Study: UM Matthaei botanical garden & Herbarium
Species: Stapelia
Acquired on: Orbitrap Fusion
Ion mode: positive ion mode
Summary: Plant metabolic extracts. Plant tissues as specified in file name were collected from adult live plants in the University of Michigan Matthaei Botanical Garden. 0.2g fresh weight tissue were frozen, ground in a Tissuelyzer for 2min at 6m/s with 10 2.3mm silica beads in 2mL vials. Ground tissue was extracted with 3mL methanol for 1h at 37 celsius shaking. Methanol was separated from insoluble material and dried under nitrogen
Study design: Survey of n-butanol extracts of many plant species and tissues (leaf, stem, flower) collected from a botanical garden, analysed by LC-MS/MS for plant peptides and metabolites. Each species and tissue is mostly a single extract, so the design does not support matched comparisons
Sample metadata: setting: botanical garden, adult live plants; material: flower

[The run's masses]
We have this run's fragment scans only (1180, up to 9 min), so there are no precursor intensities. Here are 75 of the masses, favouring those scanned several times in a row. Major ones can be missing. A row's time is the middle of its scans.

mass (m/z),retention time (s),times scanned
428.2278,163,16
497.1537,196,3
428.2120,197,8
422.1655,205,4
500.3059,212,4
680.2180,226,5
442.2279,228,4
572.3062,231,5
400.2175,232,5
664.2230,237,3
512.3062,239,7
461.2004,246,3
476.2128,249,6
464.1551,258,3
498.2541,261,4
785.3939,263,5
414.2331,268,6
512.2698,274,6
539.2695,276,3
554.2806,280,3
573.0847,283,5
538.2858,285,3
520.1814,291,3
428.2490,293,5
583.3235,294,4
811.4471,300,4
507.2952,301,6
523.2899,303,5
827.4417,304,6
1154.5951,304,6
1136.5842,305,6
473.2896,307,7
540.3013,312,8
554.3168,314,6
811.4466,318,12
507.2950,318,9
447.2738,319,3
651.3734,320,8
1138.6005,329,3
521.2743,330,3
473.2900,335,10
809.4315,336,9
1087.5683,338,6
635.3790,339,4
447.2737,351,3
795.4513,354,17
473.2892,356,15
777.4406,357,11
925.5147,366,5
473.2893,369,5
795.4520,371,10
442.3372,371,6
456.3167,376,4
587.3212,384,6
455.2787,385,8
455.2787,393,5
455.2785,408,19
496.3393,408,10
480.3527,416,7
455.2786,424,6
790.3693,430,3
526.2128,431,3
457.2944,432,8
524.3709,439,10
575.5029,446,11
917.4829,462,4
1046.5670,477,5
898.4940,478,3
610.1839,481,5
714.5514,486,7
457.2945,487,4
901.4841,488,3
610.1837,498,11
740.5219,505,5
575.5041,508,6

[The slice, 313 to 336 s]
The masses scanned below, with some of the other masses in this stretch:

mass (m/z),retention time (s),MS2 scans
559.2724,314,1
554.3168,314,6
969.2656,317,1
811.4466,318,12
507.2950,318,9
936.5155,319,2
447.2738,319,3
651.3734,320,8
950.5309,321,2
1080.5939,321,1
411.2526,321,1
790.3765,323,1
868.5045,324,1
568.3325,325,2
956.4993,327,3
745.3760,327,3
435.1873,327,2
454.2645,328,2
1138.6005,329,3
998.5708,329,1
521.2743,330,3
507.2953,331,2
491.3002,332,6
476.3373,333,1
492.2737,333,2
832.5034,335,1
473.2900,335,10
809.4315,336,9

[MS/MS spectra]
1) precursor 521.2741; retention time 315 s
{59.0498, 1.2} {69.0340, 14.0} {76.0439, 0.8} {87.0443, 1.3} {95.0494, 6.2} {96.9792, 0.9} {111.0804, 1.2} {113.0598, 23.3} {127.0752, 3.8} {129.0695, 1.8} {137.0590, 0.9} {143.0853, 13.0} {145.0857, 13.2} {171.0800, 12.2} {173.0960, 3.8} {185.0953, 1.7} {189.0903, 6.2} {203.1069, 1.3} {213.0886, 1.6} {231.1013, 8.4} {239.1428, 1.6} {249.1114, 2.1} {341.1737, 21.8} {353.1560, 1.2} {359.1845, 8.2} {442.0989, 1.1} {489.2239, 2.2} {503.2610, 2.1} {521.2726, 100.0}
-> Tentative composition C28H41O9+. Estimated probability 0.88.
Peak assignments: 521.2726: C28H41O9+ (precursor); 359.1845: C21H27O5+ loss of C7H14O4; 341.1737: C21H25O4+ loss of C7H16O5; 249.1114: C14H17O4+; 239.1428: C17H19O+; 231.1013: C14H15O3+; 203.1069: C13H15O2+; 189.0903: C12H13O2+; 185.0953: C13H13O+; 173.0960: C12H13O+; 171.0800: C12H11O+; 145.0857: C7H13O3+; 143.0853: C11H11+; 129.0695: C10H9+; 127.0752: C7H11O2+; 113.0598: C6H9O2+; 111.0804: C7H11O+; 95.0494: C6H7O+; 87.0443: C4H7O2+; 69.0340: C4H5O+; 59.0498: C3H7O+

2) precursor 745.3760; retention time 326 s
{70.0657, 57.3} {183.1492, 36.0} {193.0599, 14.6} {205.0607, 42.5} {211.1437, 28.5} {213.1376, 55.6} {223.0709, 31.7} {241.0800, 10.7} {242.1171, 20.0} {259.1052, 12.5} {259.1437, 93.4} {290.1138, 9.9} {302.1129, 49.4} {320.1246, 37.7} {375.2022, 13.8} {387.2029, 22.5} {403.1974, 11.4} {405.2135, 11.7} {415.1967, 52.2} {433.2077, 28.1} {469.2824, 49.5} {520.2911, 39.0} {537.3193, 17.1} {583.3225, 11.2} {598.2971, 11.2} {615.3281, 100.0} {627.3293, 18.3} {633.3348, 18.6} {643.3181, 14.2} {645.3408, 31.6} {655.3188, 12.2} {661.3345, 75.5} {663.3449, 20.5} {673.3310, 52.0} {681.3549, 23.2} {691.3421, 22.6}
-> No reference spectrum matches. No formula scored well. Precursor loses C6H10O5 to 583.3225. Fragments with one fitting formula: 70.0657 C4H8N+. Commonly read as 70.0657 (proline immonium), though other structures fit.

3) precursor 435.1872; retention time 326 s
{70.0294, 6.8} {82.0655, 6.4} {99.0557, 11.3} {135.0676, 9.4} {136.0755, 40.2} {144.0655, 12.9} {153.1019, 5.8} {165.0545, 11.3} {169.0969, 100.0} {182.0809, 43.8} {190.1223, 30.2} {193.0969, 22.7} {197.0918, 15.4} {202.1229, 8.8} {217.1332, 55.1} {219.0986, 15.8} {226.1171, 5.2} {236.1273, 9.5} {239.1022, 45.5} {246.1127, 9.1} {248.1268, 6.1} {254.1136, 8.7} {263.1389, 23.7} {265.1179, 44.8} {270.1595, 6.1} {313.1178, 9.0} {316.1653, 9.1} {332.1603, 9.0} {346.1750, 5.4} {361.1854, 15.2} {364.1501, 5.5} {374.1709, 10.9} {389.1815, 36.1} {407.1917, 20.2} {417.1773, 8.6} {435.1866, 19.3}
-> Likely formula C20H26N4O7 ([M+H]+, ion C20H27N4O7+). Estimated probability 0.93.
Peak assignments: 435.1866: C20H27N4O7+ (precursor); 417.1773: C20H25N4O6+ loss of H2O; 407.1917: C19H27N4O6+ loss of CO; 389.1815: C19H25N4O5+ loss of CH2O2; 374.1709: C19H24N3O5+ loss of CH3NO2; 364.1501: C17H22N3O6+ loss of C3H5NO; 346.1750: C18H24N3O4+ loss of C2H3NO3; 332.1603: C17H22N3O4+ loss of C3H5NO3; 316.1653: C17H22N3O3+ loss of C3H5NO4; 313.1178: C17H17N2O4+ loss of C3H10N2O3; 270.1595: C16H20N3O+ loss of C4H7NO6; 265.1179: C13H17N2O4+ loss of C7H10N2O3; 263.1389: C14H19N2O3+ loss of C6H8N2O4; 254.1136: C11H16N3O4+ loss of C9H11NO3; 246.1127: C14H16NO3+ loss of C6H11N3O4; 239.1022: C11H15N2O4+ loss of C9H12N2O3; 219.0986: C8H15N2O5+; 217.1332: C13H17N2O+; 202.1229: C13H16NO+; 197.0918: C9H13N2O3+; 193.0969: C10H13N2O2+; 190.1223: C12H16NO+; 182.0809: C9H12NO3+; 169.0969: C8H13N2O2+; 165.0545: C9H9O3+; 153.1019: C8H13N2O+; 144.0655: C6H10NO3+; 136.0755: C8H10NO+; 135.0676: C6H7N4+; 99.0557: C4H7N2O+; 82.0655: C5H8N+; 70.0294: C3H4NO+

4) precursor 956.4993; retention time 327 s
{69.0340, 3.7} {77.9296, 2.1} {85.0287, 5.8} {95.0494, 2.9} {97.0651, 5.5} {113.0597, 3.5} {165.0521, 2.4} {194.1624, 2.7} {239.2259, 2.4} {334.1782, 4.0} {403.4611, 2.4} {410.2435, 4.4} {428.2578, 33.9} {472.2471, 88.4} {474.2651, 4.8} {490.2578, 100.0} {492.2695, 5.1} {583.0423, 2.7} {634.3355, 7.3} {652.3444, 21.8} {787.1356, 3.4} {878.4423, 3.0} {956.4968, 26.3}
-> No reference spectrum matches. No formula scored well. Fragments with one fitting formula: 97.0651 C6H9O+, 85.0287 C4H5O2+.

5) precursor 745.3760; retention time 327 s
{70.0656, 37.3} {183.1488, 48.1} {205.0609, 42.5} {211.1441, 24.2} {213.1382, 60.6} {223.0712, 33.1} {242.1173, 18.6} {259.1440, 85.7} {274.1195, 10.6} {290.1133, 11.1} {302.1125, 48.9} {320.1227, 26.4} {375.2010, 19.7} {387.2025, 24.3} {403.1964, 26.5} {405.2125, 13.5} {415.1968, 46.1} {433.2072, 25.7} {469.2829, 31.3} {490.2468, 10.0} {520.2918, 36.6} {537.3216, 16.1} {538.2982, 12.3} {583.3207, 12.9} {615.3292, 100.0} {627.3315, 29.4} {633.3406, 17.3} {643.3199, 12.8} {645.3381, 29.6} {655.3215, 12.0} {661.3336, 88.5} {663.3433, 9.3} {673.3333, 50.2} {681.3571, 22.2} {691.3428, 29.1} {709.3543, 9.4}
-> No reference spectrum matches. Candidate ion formulas, none certain: C35H57N2O15+ 0.12. Precursor loses 3 H2O to 691.3428. Fragments with one fitting formula: 70.0656 C4H8N+. Commonly read as 70.0656 (proline immonium), though other structures fit.

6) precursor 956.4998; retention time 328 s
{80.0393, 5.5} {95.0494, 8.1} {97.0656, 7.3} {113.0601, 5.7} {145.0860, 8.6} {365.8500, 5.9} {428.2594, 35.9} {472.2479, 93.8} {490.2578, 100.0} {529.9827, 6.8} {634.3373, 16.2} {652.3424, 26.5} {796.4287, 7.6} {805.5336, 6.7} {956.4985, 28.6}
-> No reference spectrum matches. No formula scored well. Fragments with one fitting formula: 113.0601 C6H9O2+, 97.0656 C6H9O+, 95.0494 C6H7O+.

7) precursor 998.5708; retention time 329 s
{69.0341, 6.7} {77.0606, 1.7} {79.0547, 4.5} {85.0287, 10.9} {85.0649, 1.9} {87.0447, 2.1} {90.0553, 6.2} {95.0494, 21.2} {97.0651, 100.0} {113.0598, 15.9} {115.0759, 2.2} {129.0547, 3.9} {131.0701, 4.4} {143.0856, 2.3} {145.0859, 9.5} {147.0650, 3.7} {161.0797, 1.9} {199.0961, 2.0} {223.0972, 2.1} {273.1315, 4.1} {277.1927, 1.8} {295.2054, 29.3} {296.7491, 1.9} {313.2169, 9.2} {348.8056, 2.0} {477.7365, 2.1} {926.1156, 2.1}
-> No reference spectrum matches. No formula scored well. Fragments with one fitting formula: 113.0598 C6H9O2+, 97.0651 C6H9O+, 95.0494 C6H7O+, 90.0553 C3H8NO2+, 85.0287 C4H5O2+, 69.0341 C4H5O+.

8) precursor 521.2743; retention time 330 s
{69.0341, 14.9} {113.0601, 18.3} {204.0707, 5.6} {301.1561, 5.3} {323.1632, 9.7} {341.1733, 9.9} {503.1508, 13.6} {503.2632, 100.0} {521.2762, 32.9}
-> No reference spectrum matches. No formula scored well. Precursor loses H2O to 503.2632. Fragments with one fitting formula: 113.0601 C6H9O2+, 69.0341 C4H5O+.

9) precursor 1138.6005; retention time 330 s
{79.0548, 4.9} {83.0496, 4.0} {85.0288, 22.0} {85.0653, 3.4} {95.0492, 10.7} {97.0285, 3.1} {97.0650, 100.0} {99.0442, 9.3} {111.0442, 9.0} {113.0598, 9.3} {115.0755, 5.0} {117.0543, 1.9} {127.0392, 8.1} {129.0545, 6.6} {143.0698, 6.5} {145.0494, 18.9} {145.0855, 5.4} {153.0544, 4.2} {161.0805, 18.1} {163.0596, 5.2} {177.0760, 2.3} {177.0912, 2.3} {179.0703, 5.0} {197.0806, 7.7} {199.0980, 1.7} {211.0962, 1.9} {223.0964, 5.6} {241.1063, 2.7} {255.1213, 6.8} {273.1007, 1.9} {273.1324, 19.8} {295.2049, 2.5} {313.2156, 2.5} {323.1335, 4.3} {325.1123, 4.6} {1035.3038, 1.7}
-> Likely formula C54H88O24 ([M+NH4]+, ion C54H92NO24+). Estimated probability 0.96. Likely class: Steroids and steroid derivatives.
Peak assignments: 325.1123: C12H21O10+; 323.1335: C13H23O9+; 273.1324: C13H21O6+; 223.0964: C12H15O4+; 197.0806: C10H13O4+; 179.0703: C10H11O3+; 163.0596: C6H11O5+; 161.0805: C7H13O4+; 153.0544: C8H9O3+; 145.0855: C7H13O3+; 145.0494: C6H9O4+; 143.0698: C7H11O3+; 129.0545: C6H9O3+; 127.0392: C6H7O3+; 115.0755: C6H11O2+; 113.0598: C6H9O2+; 111.0442: C6H7O2+; 99.0442: C5H7O2+; 97.0650: C6H9O+; 95.0492: C6H7O+; 85.0288: C4H5O2+; 83.0496: C5H7O+; 79.0548: C6H7+

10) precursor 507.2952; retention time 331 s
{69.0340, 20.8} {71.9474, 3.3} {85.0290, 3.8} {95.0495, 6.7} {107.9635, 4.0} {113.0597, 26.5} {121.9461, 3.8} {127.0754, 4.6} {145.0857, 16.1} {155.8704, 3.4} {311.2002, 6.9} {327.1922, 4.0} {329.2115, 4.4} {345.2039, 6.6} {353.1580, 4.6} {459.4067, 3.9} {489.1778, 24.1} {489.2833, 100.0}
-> Likely formula C28H42O8 ([M+H]+, ion C28H43O8+). Estimated probability 0.85.
Structure candidates for C28H42O8 [M+H]+, most likely first: 7% COC1CC(OC2CCC3(C)C(=CCC4C3C(=O)C3(O)OC(C)C5CCC4(O)C53C)C2)OC(C)C1O; 6% COC1CC(OC2CCC3(C)C(=CCC4(O)C3C(=O)C3OC(C)C5CCC4(O)C35C)C2)OC(C)C1O; 87% something else
Peak assignments: 489.2833: C28H41O7+ loss of H2O; 329.2115: C21H29O3+ loss of C7H14O5; 311.2002: C21H27O2+ loss of C7H16O6; 145.0857: C7H13O3+; 127.0754: C7H11O2+; 113.0597: C6H9O2+; 95.0495: C6H7O+; 69.0340: C4H5O+

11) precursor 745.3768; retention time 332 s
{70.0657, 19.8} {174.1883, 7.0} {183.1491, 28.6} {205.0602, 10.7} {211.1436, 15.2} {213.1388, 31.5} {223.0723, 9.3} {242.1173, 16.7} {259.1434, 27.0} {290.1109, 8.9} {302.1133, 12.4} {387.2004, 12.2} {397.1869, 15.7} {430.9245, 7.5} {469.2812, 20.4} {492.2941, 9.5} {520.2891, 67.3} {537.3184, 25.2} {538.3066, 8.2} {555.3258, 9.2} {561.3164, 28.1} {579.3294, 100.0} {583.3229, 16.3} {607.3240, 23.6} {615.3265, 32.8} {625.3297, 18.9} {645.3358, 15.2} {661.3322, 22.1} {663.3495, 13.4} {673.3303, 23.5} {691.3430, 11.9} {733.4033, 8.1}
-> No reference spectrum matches. No formula scored well. Precursor loses C6H10O5 to 583.3229. Fragments with one fitting formula: 70.0657 C4H8N+. Commonly read as 70.0657 (proline immonium), though other structures fit.

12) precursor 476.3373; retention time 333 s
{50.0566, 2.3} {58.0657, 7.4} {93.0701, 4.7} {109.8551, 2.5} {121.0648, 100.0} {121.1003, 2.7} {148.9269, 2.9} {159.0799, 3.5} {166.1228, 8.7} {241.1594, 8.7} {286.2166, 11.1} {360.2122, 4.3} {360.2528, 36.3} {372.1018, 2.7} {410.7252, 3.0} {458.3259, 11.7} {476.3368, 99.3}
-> Tentative composition C28H46NO5+. Estimated probability 0.89.
Peak assignments: 476.3368: C28H46NO5+ (precursor); 458.3259: C28H44NO4+ loss of H2O; 360.2528: C22H34NO3+ loss of C6H12O2; 286.2166: C19H28NO+ loss of C9H18O4; 241.1594: C17H21O+; 166.1228: C10H16NO+; 121.0648: C8H9O+; 93.0701: C7H9+; 58.0657: C3H8N+

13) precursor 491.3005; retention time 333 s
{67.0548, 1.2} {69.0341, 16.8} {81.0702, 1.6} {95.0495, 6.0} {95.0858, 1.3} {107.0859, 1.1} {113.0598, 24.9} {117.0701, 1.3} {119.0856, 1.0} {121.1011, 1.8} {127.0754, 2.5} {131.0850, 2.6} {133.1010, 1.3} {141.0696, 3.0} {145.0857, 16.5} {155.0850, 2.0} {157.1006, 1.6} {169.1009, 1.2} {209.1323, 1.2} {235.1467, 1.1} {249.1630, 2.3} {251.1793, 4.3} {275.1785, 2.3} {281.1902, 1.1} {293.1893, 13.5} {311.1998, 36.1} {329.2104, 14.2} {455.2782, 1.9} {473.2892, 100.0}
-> Ion formula C28H43O7+; adduct and structure open. Estimated probability 0.98.
Peak assignments: 473.2892: C28H41O6+ loss of H2O; 329.2104: C21H29O3+ loss of C7H14O4; 311.1998: C21H27O2+ loss of C7H16O5; 251.1793: C19H23+; 145.0857: C7H13O3+; 113.0598: C6H9O2+; 95.0495: C6H7O+; 69.0341: C4H5O+

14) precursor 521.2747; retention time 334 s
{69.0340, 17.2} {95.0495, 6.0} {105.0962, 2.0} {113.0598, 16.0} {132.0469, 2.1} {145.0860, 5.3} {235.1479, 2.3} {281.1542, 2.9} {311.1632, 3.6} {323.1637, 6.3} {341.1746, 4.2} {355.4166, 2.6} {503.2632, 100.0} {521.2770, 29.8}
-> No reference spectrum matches. Candidate ion formulas, none certain: C28H41O9+ 0.86. Top candidate: [M+H]+ of C28H40O9. If C28H41O9+: assigned product ions: 503.2632 C28H39O8+, 341.1746 C21H25O4+, 145.0860 C7H13O3+, 113.0598 C6H9O2+, 95.0495 C6H7O+, 69.0340 C4H5O+. Precursor loses H2O to 503.2632.

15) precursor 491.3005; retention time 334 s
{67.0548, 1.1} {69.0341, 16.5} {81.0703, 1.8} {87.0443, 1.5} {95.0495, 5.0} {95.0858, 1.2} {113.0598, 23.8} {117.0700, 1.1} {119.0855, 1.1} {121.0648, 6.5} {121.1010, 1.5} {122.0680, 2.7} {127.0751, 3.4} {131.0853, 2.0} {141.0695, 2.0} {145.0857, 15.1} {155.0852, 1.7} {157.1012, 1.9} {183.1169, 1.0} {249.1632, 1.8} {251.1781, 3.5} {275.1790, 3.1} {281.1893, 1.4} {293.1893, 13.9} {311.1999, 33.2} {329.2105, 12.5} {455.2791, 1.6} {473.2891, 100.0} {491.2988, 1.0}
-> Likely formula C28H42O7 ([M+H]+, ion C28H43O7+). Estimated probability 0.91. Likely class: Steroids and steroid derivatives.
Structure candidates, most likely first: 10% COC1CC(OC2CCC3(C)C(=CCC4C3C(=O)C3OC(C)C5CCC4(O)C35C)C2)OC(C)C1O as [M+H]+; 8% COC1CC(OC2CCC3(C)C(=CCC4C3CC(O)C3(C)C(O)(C(C)=O)CCC43O)C2)OC(C)C1O as [M+H-H2O]+; 6% COC1CC(OC2CCC3(C)C(=CCC4C3CCC3(C)C5C6COC43OC5CO6)C2)OC(C)C1O as [M+H]+; 76% something else
Peak assignments: 491.2988: C28H43O7+ (precursor); 473.2891: C28H41O6+ loss of H2O; 329.2105: C21H29O3+ loss of C7H14O4; 311.1999: C21H27O2+ loss of C7H16O5; 145.0857: C7H13O3+; 121.0648: C8H9O+; 113.0598: C6H9O2+; 95.0495: C6H7O+; 69.0341: C4H5O+

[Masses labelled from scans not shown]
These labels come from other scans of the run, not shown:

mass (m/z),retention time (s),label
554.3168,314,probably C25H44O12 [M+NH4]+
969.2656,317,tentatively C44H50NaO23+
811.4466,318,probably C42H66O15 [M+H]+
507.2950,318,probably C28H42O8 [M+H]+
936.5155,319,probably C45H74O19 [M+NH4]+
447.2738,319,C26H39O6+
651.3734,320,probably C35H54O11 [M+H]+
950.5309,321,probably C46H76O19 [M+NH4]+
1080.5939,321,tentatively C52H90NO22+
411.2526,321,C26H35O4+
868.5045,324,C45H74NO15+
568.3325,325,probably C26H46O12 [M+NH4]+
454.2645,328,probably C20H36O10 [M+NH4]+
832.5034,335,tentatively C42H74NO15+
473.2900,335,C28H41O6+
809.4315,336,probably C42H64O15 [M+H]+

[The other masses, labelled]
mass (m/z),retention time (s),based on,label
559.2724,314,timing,probably [M+Na]+ of the molecule that gives 554.3168 (C25H44O12)
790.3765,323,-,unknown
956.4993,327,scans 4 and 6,unknown
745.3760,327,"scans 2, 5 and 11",unknown
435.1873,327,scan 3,probably C20H26N4O7 [M+H]+
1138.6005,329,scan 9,probably C54H88O24 [M+NH4]+
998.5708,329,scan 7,unknown
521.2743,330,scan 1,tentatively C28H41O9+
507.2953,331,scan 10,probably C28H42O8 [M+H]+
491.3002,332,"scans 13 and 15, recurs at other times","probably C28H42O7 [M+H]+ (perhaps background, or a peak's tail)"
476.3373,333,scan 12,tentatively C28H46NO5+
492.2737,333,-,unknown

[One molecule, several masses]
- At 314 s, 2 masses probably come from one molecule, C25H44O12: 554.3168 [M+NH4]+ and 559.2724 [M+Na]+.